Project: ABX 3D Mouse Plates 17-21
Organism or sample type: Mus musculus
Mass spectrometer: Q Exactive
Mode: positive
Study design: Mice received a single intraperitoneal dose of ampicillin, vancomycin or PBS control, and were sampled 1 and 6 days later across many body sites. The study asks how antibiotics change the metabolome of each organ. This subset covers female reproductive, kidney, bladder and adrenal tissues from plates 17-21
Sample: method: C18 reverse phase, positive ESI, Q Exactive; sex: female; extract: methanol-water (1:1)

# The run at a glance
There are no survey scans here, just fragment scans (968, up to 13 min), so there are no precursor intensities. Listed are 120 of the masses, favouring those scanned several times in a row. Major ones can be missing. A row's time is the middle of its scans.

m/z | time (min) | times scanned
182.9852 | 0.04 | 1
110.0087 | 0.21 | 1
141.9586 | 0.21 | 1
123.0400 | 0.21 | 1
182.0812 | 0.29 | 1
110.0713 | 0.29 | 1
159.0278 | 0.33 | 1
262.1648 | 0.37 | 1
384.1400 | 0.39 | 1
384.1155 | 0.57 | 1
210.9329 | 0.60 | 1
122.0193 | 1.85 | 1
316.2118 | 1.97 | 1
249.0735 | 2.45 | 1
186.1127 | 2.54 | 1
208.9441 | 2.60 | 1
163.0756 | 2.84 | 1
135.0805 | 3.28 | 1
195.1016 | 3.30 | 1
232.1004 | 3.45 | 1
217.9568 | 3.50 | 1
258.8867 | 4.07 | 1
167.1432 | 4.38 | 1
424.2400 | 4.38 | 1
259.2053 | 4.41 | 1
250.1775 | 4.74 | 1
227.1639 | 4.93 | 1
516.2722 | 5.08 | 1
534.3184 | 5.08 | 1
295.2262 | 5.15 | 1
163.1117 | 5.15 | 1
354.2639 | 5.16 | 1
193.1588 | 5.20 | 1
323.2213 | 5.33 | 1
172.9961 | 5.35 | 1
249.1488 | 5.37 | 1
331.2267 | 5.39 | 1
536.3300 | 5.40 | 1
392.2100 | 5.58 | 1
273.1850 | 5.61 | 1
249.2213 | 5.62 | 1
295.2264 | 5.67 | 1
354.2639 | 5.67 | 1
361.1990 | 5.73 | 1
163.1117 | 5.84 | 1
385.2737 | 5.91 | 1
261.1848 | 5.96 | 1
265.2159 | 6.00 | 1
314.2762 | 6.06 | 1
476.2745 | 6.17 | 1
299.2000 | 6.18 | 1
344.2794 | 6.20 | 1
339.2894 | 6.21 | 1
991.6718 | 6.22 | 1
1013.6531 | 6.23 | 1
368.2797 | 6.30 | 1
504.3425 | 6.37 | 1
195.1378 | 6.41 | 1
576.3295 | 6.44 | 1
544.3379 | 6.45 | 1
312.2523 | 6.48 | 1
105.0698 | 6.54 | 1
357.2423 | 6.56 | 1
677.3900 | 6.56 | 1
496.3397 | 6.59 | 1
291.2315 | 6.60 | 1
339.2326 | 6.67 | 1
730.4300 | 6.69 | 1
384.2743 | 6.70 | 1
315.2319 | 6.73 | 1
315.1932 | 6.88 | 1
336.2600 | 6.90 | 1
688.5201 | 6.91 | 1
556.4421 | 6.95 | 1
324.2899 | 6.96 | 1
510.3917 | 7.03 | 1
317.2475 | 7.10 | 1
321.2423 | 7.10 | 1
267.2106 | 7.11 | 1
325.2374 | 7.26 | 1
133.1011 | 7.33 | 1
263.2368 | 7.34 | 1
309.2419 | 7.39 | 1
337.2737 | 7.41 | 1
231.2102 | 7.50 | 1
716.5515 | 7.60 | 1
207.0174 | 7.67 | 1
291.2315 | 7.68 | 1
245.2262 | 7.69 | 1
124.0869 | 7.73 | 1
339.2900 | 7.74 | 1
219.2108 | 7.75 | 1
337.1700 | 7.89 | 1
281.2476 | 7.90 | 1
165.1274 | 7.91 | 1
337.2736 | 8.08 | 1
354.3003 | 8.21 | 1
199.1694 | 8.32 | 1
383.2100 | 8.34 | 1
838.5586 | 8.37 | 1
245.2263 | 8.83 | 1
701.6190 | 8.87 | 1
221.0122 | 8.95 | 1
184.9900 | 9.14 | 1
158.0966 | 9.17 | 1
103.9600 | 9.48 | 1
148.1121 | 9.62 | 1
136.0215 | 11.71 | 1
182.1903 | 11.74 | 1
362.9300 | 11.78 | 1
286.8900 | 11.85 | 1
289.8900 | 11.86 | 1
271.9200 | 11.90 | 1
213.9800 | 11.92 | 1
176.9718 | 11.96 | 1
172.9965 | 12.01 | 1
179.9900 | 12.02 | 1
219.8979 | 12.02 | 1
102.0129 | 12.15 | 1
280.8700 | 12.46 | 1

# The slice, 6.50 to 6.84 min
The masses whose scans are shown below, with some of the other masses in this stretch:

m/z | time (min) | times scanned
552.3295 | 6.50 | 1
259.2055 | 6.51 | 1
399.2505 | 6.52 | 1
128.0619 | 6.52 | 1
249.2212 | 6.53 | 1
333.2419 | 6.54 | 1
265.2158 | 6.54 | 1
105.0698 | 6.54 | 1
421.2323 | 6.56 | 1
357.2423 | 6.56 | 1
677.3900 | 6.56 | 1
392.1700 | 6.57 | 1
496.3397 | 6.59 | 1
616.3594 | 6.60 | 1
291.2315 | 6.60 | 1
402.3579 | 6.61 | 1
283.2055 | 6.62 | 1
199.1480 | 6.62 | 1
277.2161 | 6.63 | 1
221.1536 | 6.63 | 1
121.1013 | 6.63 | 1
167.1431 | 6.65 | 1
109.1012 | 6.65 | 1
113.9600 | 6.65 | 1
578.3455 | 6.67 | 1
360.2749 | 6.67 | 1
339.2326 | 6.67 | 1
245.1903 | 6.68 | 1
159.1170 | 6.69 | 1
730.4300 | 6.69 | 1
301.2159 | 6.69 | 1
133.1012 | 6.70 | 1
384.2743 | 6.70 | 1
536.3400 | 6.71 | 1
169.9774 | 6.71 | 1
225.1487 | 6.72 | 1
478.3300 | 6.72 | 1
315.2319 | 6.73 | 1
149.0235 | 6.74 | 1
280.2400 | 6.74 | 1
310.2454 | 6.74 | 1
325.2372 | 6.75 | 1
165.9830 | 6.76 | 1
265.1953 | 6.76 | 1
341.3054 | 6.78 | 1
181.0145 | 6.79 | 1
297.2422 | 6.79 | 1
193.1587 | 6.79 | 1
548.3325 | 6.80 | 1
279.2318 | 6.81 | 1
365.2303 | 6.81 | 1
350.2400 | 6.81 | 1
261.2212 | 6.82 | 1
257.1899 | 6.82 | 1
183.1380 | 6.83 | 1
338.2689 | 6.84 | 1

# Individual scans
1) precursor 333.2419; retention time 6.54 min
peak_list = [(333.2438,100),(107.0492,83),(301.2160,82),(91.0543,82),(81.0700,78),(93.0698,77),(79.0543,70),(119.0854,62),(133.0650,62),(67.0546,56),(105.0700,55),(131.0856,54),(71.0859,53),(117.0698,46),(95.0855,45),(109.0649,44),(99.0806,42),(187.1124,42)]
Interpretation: Composition C21H33O3+; not identified further.
Peak formulas, by exact mass: 67.0546 C5H7+ | 71.0859 C5H11+ | 79.0543 C6H7+ | 81.0700 C6H9+ | 91.0543 C7H7+ | 93.0698 C7H9+ | 95.0855 C7H11+ | 99.0806 C6H11O+ | 105.0700 C8H9+ | 107.0492 C7H7O+ | 109.0649 C7H9O+ | 117.0698 C9H9+ | 119.0854 C9H11+ | 131.0856 C10H11+ | 133.0650 C9H9O+ | 187.1124 C13H15O+ | 301.2160 C20H29O2+ (CH4O lost) | 333.2438 precursor

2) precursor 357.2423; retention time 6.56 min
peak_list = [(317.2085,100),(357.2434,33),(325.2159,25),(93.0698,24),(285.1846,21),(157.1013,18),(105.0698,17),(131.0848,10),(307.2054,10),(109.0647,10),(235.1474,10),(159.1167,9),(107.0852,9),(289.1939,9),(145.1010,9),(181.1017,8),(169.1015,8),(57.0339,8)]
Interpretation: Composition C23H33O3+; not identified further. This scan alone may not settle the call.
Peak formulas, by exact mass: 57.0339 C3H5O+ | 93.0698 C7H9+ | 105.0698 C8H9+ | 107.0852 C8H11+ | 109.0647 C7H9O+ | 131.0848 C10H11+ | 145.1010 C11H13+ | 157.1013 C12H13+ | 159.1167 C12H15+ | 169.1015 C13H13+ | 181.1017 C14H13+ | 285.1846 C19H25O2+ (C4H8O lost) | 307.2054 C22H27O+ | 325.2159 C22H29O2+ (CH4O lost) | 357.2434 precursor

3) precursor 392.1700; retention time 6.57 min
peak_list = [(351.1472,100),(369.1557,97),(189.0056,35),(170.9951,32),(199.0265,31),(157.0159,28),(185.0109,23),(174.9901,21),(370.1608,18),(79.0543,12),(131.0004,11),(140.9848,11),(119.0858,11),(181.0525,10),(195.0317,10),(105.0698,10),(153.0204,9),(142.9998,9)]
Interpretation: By mass alone: 119.0858 C9H11+, 105.0698 C8H9+, 79.0543 C6H7+.

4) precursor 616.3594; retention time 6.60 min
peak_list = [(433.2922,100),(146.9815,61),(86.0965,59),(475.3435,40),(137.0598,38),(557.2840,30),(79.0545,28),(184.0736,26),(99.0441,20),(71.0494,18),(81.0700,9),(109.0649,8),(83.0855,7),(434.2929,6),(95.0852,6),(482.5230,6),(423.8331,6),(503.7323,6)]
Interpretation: Composition C29H56NNaO9P+; not identified further. Class: Glycerophospholipids. This scan alone may not settle the call.
Peak formulas, by exact mass: 71.0494 C4H7O+ | 79.0545 C6H7+ | 81.0700 C6H9+ | 83.0855 C6H11+ | 86.0965 C5H12N+ | 95.0852 C7H11+ | 99.0441 C5H7O2+ | 109.0649 C7H9O+ | 137.0598 C8H9O2+ | 146.9815 C2H5NaO4P+ | 433.2922 C24H42NaO5+ | 557.2840 C26H47NaO9P+ (C3H9N lost)

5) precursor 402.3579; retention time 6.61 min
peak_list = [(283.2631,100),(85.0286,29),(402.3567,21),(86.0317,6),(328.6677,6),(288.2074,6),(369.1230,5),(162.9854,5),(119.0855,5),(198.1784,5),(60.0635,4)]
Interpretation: Tentative composition C23H48NO4+.
Peak formulas, by exact mass: 85.0286 C4H5O2+ | 119.0855 C9H11+ | 283.2631 C18H35O2+ | 402.3567 precursor

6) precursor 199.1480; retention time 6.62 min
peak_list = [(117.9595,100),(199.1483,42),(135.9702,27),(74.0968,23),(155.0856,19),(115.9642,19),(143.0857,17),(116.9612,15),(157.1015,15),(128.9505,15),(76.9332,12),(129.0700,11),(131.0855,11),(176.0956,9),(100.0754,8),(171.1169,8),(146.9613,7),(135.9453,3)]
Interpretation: Composition C15H19+; not identified further. May be an in-source fragment. Some main peaks are unassigned, so the spectrum may be mixed.

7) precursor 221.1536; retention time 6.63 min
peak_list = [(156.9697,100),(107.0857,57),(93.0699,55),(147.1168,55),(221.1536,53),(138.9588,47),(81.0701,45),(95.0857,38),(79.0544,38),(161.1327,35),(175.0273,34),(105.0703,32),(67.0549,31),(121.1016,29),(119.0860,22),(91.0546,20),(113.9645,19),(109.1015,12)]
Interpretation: Composition C14H21O2+; not identified further.
Peak formulas, by exact mass: 67.0549 C5H7+ | 79.0544 C6H7+ | 81.0701 C6H9+ | 91.0546 C7H7+ | 93.0699 C7H9+ | 95.0857 C7H11+ | 105.0703 C8H9+ | 107.0857 C8H11+ | 109.1015 C8H13+ | 119.0860 C9H11+ | 121.1016 C9H13+ | 147.1168 C11H15+ (C3H6O2 lost) | 161.1327 C12H17+ (C2H4O2 lost) | 221.1536 precursor

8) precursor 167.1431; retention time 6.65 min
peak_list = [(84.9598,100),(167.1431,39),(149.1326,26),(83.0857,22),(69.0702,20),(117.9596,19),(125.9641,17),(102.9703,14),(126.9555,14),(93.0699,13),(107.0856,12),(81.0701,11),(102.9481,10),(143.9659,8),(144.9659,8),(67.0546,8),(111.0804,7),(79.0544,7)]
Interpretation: Composition C11H19O+; not identified further. Some main peaks are unassigned, so the spectrum may be mixed.

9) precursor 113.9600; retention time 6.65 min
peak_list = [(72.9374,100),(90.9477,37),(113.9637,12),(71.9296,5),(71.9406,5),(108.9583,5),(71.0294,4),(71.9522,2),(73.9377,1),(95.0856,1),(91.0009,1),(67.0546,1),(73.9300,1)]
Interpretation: Reads as inorganic or metal-containing ion.

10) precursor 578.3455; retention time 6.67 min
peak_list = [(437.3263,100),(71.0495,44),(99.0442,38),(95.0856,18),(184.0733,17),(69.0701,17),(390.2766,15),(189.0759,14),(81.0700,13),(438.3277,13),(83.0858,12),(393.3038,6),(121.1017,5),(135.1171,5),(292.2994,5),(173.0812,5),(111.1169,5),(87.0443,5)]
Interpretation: Composition C28H53NO9P+; not identified further. Class: Glycerophospholipids.
Peak formulas, by exact mass: 69.0701 C5H9+ | 71.0495 C4H7O+ | 81.0700 C6H9+ | 83.0858 C6H11+ | 87.0443 C4H7O2+ | 95.0856 C7H11+ | 99.0442 C5H7O2+ | 111.1169 C8H15+ | 121.1017 C9H13+ | 135.1171 C10H15+ | 173.0812 C8H13O4+ | 184.0733 C5H15NO4P+ | 189.0759 C8H13O5+ | 292.2994 C20H38N+ | 390.2766 C20H41NO4P+ | 437.3263 C26H45O5+

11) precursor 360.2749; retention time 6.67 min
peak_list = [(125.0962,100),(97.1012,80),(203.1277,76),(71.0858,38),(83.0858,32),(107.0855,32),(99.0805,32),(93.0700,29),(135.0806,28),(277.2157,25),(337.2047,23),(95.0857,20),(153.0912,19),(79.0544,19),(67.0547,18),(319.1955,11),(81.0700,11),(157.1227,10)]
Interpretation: C19H38NO5+; most likely C19H34O5 as [M+NH4]+. No structure assigned.
Peak formulas, by exact mass: 67.0547 C5H7+ | 71.0858 C5H11+ | 79.0544 C6H7+ | 81.0700 C6H9+ | 83.0858 C6H11+ | 93.0700 C7H9+ | 95.0857 C7H11+ | 97.1012 C7H13+ | 99.0805 C6H11O+ | 107.0855 C8H11+ | 125.0962 C8H13O+ | 135.0806 C9H11O+ | 153.0912 C9H13O2+ | 157.1227 C9H17O2+ | 203.1277 C10H19O4+ | 277.2157 C18H29O2+
Candidates for C19H34O5 [M+NH4]+, with the chance of each: 10-nonanoyloxy-10-oxodecanoic acid, CCCCCCCCC(=O)OC(=O)CCCCCCCCC(=O)O, p=8% | 9-decanoyloxy-9-oxononanoic acid, CCCCCCCCCC(=O)OC(=O)CCCCCCCC(=O)O, p=4% | none of these, p=88%

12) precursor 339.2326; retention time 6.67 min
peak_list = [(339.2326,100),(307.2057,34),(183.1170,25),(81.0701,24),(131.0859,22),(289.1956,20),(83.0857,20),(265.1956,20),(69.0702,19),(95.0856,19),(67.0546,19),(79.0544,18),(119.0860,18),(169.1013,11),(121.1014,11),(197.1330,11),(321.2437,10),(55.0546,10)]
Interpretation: Tentative composition C23H31O2+. This scan alone may not settle the call.
Peak formulas, by exact mass: 55.0546 C4H7+ | 67.0546 C5H7+ | 69.0702 C5H9+ | 79.0544 C6H7+ | 81.0701 C6H9+ | 83.0857 C6H11+ | 95.0856 C7H11+ | 119.0860 C9H11+ | 121.1014 C9H13+ | 131.0859 C10H11+ | 169.1013 C13H13+ | 183.1170 C14H15+ | 197.1330 C15H17+ | 265.1956 C20H25+ (C3H6O2 lost) | 289.1956 C22H25+ | 307.2057 C22H27O+ (CH4O lost) | 339.2326 precursor

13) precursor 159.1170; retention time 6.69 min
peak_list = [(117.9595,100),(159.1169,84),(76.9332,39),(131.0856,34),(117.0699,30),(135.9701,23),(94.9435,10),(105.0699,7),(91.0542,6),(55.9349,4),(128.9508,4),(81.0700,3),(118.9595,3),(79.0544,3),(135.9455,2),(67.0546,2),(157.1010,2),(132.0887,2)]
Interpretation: Composition C12H15+; not identified further. Some main peaks are unassigned, so the spectrum may be mixed.

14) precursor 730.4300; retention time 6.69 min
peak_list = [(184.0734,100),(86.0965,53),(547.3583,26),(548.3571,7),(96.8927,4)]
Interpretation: Tentative composition C35H66NNaO11P+. Class: Glycerophospholipids.
Peak formulas, by exact mass: 86.0965 C5H12N+

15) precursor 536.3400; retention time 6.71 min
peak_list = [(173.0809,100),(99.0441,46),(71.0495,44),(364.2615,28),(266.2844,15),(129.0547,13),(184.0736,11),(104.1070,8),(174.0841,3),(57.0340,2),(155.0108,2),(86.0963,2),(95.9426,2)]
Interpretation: By mass alone: 173.0809 C8H13O4+, 129.0547 C6H9O3+, 104.1070 C5H14NO+, 99.0441 C5H7O2+, 71.0495 C4H7O+. Ranked ion formulas (unconfirmed): C30H50NO5S+, score 0.38; C24H51NNaO10+, score 0.36.

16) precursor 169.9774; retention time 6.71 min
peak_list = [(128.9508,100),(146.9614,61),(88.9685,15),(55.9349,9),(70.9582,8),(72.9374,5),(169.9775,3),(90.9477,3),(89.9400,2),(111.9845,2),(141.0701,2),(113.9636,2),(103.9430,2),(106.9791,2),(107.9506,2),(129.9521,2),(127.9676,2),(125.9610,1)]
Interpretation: Reads as inorganic or metal-containing ion.

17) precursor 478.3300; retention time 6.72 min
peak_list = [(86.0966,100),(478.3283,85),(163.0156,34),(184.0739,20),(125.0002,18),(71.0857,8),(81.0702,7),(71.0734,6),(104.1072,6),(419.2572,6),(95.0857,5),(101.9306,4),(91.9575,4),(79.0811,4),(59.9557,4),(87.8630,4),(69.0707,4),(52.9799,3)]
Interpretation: Tentatively the lipid LPC 16:0 (C24H50NO7P, [M+H-H2O]+).
Peak formulas, by exact mass: 71.0857 C5H11+ | 81.0702 C6H9+ | 86.0966 C5H12N+ | 95.0857 C7H11+ | 104.1072 C5H14NO+ | 125.0002 C2H6O4P+ | 163.0156 C5H8O4P+ | 184.0739 C5H15NO4P+ | 419.2572 C21H40O6P+ (C3H9N lost) | 478.3283 precursor

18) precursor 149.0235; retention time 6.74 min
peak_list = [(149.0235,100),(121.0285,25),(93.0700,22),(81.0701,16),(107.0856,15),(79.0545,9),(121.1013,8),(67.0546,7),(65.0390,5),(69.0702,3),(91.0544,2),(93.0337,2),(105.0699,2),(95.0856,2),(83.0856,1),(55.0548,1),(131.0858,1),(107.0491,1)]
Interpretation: Composition C8H5O3+; not identified further.

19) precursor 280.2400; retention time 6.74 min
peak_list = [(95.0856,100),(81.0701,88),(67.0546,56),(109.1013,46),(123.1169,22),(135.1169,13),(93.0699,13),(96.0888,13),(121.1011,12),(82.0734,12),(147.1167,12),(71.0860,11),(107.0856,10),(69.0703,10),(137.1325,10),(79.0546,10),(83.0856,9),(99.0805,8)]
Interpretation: By mass alone: 147.1167 C11H15+, 137.1325 C10H17+, 135.1169 C10H15+, 123.1169 C9H15+, 121.1011 C9H13+, 109.1013 C8H13+, 107.0856 C8H11+, 99.0805 C6H11O+, 95.0856 C7H11+, 93.0699 C7H9+, 83.0856 C6H11+, 81.0701 C6H9+, 79.0546 C6H7+, 71.0860 C5H11+, 69.0703 C5H9+, 67.0546 C5H7+.

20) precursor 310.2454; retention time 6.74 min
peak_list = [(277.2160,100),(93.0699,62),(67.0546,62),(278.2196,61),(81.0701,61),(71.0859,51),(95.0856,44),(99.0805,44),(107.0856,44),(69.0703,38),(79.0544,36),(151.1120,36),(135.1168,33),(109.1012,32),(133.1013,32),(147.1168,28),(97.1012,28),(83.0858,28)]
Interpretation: Tentative composition C19H33O3+. The selected precursor is its M+1 isotope peak.

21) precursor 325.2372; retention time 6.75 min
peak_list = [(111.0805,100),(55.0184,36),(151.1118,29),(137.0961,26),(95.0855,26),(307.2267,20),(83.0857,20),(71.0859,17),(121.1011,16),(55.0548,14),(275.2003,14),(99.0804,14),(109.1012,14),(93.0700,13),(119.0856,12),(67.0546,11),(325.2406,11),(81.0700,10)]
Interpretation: Tentatively the lipid FA 18:3;O2 methyl ester (C19H32O4, [M+H]+).
Peak formulas, by exact mass: 55.0184 C3H3O+ | 55.0548 C4H7+ | 67.0546 C5H7+ | 71.0859 C5H11+ | 81.0700 C6H9+ | 83.0857 C6H11+ | 93.0700 C7H9+ | 95.0855 C7H11+ | 99.0804 C6H11O+ | 109.1012 C8H13+ | 111.0805 C7H11O+ | 119.0856 C9H11+ | 121.1011 C9H13+ | 137.0961 C9H13O+ | 151.1118 C10H15O+ | 275.2003 C18H27O2+ | 307.2267 C19H31O3+ (H2O lost) | 325.2406 precursor

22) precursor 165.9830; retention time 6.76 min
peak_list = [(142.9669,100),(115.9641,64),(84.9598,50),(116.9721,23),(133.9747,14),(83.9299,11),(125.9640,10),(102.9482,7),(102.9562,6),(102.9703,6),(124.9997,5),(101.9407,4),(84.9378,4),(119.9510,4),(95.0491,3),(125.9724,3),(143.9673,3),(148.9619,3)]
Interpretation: Reads as inorganic or metal-containing ion.

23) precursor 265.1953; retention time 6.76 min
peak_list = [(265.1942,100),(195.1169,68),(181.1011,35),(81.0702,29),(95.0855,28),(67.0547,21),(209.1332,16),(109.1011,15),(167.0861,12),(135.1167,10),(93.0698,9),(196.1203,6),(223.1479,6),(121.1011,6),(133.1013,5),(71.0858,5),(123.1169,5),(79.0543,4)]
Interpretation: Composition C20H25+; not identified further.
Peak formulas, by exact mass: 67.0547 C5H7+ | 71.0858 C5H11+ | 79.0543 C6H7+ | 81.0702 C6H9+ | 93.0698 C7H9+ | 95.0855 C7H11+ | 109.1011 C8H13+ | 121.1011 C9H13+ | 123.1169 C9H15+ | 133.1013 C10H13+ | 135.1167 C10H15+ | 167.0861 C13H11+ (C7H14 lost) | 181.1011 C14H13+ (C6H12 lost) | 195.1169 C15H15+ (C5H10 lost) | 209.1332 C16H17+ (C4H8 lost) | 223.1479 C17H19+ (C3H6 lost) | 265.1942 precursor

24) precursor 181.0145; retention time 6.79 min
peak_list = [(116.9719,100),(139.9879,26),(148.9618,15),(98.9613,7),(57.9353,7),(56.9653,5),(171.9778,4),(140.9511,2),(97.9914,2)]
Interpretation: Reads as inorganic or metal-containing ion.

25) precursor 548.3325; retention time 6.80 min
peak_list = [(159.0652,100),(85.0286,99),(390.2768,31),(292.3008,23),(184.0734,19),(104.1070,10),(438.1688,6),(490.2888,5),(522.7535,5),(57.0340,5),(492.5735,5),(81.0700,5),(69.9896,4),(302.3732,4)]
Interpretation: Tentatively the lipid PE 22:2 (C27H50NO8P, [M+H]+). This scan alone may not settle the call.
Peak formulas, by exact mass: 57.0340 C3H5O+ | 81.0700 C6H9+ | 85.0286 C4H5O2+ | 104.1070 C5H14NO+ | 159.0652 C7H11O4+ | 184.0734 C5H15NO4P+ | 292.3008 C20H38N+ | 390.2768 C20H41NO4P+

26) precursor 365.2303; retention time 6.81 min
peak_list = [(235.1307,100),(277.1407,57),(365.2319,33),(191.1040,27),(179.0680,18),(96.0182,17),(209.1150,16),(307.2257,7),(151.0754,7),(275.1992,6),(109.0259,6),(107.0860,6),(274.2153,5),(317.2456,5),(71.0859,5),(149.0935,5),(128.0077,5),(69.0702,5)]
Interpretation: Tentatively the lipid FA 18:2;O3 methyl ester (C19H34O5, [M+Na]+).
Peak formulas, by exact mass: 69.0702 C5H9+ | 71.0859 C5H11+ | 107.0860 C8H11+ | 109.0259 C4H6NaO2+ | 149.0935 C8H14NaO+ | 151.0754 C9H11O2+ | 179.0680 C8H12NaO3+ | 191.1040 C10H16NaO2+ | 209.1150 C10H18NaO3+ | 235.1307 C12H20NaO3+ | 277.1407 C14H22NaO4+ (C5H12O lost) | 307.2257 C19H31O3+ | 365.2319 precursor

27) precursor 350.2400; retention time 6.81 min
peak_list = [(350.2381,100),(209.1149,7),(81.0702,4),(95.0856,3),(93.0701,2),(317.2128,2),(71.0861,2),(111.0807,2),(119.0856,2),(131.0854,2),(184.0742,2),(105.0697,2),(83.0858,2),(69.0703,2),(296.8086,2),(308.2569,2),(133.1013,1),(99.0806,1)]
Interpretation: By mass alone: 133.1013 C10H13+, 131.0854 C10H11+, 119.0856 C9H11+, 111.0807 C7H11O+, 105.0697 C8H9+, 99.0806 C6H11O+, 95.0856 C7H11+, 93.0701 C7H9+, 83.0858 C6H11+, 81.0702 C6H9+, 71.0861 C5H11+, 69.0703 C5H9+.

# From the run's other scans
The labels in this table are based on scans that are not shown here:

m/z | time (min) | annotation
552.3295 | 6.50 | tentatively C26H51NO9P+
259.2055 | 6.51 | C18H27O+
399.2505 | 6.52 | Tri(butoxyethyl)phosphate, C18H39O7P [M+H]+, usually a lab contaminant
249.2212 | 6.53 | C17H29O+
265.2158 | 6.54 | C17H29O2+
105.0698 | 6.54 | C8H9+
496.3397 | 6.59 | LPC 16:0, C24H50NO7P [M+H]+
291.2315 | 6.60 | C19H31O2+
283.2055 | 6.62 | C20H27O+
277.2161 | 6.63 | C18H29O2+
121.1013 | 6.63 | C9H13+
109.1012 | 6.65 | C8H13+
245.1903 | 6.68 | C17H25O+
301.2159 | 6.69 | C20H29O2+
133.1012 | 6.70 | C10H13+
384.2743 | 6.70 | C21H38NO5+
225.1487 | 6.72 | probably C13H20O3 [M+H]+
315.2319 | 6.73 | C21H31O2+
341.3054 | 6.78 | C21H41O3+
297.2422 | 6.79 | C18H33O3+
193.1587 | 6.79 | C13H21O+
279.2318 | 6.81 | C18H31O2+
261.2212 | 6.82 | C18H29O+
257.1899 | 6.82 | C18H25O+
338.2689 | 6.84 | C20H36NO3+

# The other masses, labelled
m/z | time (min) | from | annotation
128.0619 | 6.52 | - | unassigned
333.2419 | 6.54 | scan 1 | C21H33O3+
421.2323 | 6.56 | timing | probably [M+Na]+ of the molecule that gives 399.2505 (Tri(butoxyethyl)phosphate), usually a lab contaminant
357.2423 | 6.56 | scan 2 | probably C23H33O3+
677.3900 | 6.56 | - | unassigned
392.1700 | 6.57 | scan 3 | unassigned
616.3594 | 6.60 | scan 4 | probably C29H56NNaO9P+
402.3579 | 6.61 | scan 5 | tentatively C23H48NO4+
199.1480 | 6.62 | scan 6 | probably C15H19+ (the spectrum may be mixed)
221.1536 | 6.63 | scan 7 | C14H21O2+
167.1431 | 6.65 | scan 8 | probably C11H19O+ (the spectrum may be mixed)
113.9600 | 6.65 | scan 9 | probably an inorganic or metal-containing ion
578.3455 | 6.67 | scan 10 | C28H53NO9P+
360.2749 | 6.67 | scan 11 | probably C19H34O5 [M+NH4]+
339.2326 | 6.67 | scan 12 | tentatively C23H31O2+
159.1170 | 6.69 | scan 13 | probably C12H15+ (the spectrum may be mixed)
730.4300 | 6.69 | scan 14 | tentatively C35H66NNaO11P+
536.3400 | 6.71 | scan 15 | unassigned
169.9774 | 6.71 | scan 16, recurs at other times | probably an inorganic or metal-containing ion (perhaps background, or a peak's tail)
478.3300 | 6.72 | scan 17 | tentatively LPC 16:0, C24H50NO7P [M+H-H2O]+
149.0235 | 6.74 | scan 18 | probably C8H5O3+
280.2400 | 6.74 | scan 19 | unassigned
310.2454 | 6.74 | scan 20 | perhaps an isotope peak of C19H33O3+
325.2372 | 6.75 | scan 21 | tentatively FA 18:3;O2 methyl ester, C19H32O4 [M+H]+
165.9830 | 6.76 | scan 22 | probably an inorganic or metal-containing ion
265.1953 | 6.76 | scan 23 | C20H25+
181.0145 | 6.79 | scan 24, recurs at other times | probably an inorganic or metal-containing ion (perhaps background, or a peak's tail)
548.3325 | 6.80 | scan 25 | tentatively PE 22:2, C27H50NO8P [M+H]+
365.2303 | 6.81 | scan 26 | tentatively FA 18:2;O3 methyl ester, C19H34O5 [M+Na]+
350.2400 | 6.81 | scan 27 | unassigned
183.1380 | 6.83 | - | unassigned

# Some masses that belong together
- At 6.52 min, 2 masses probably come from one molecule, Tri(butoxyethyl)phosphate (C18H39O7P), usually a lab contaminant: 399.2505 [M+H]+ and 421.2323 [M+Na]+.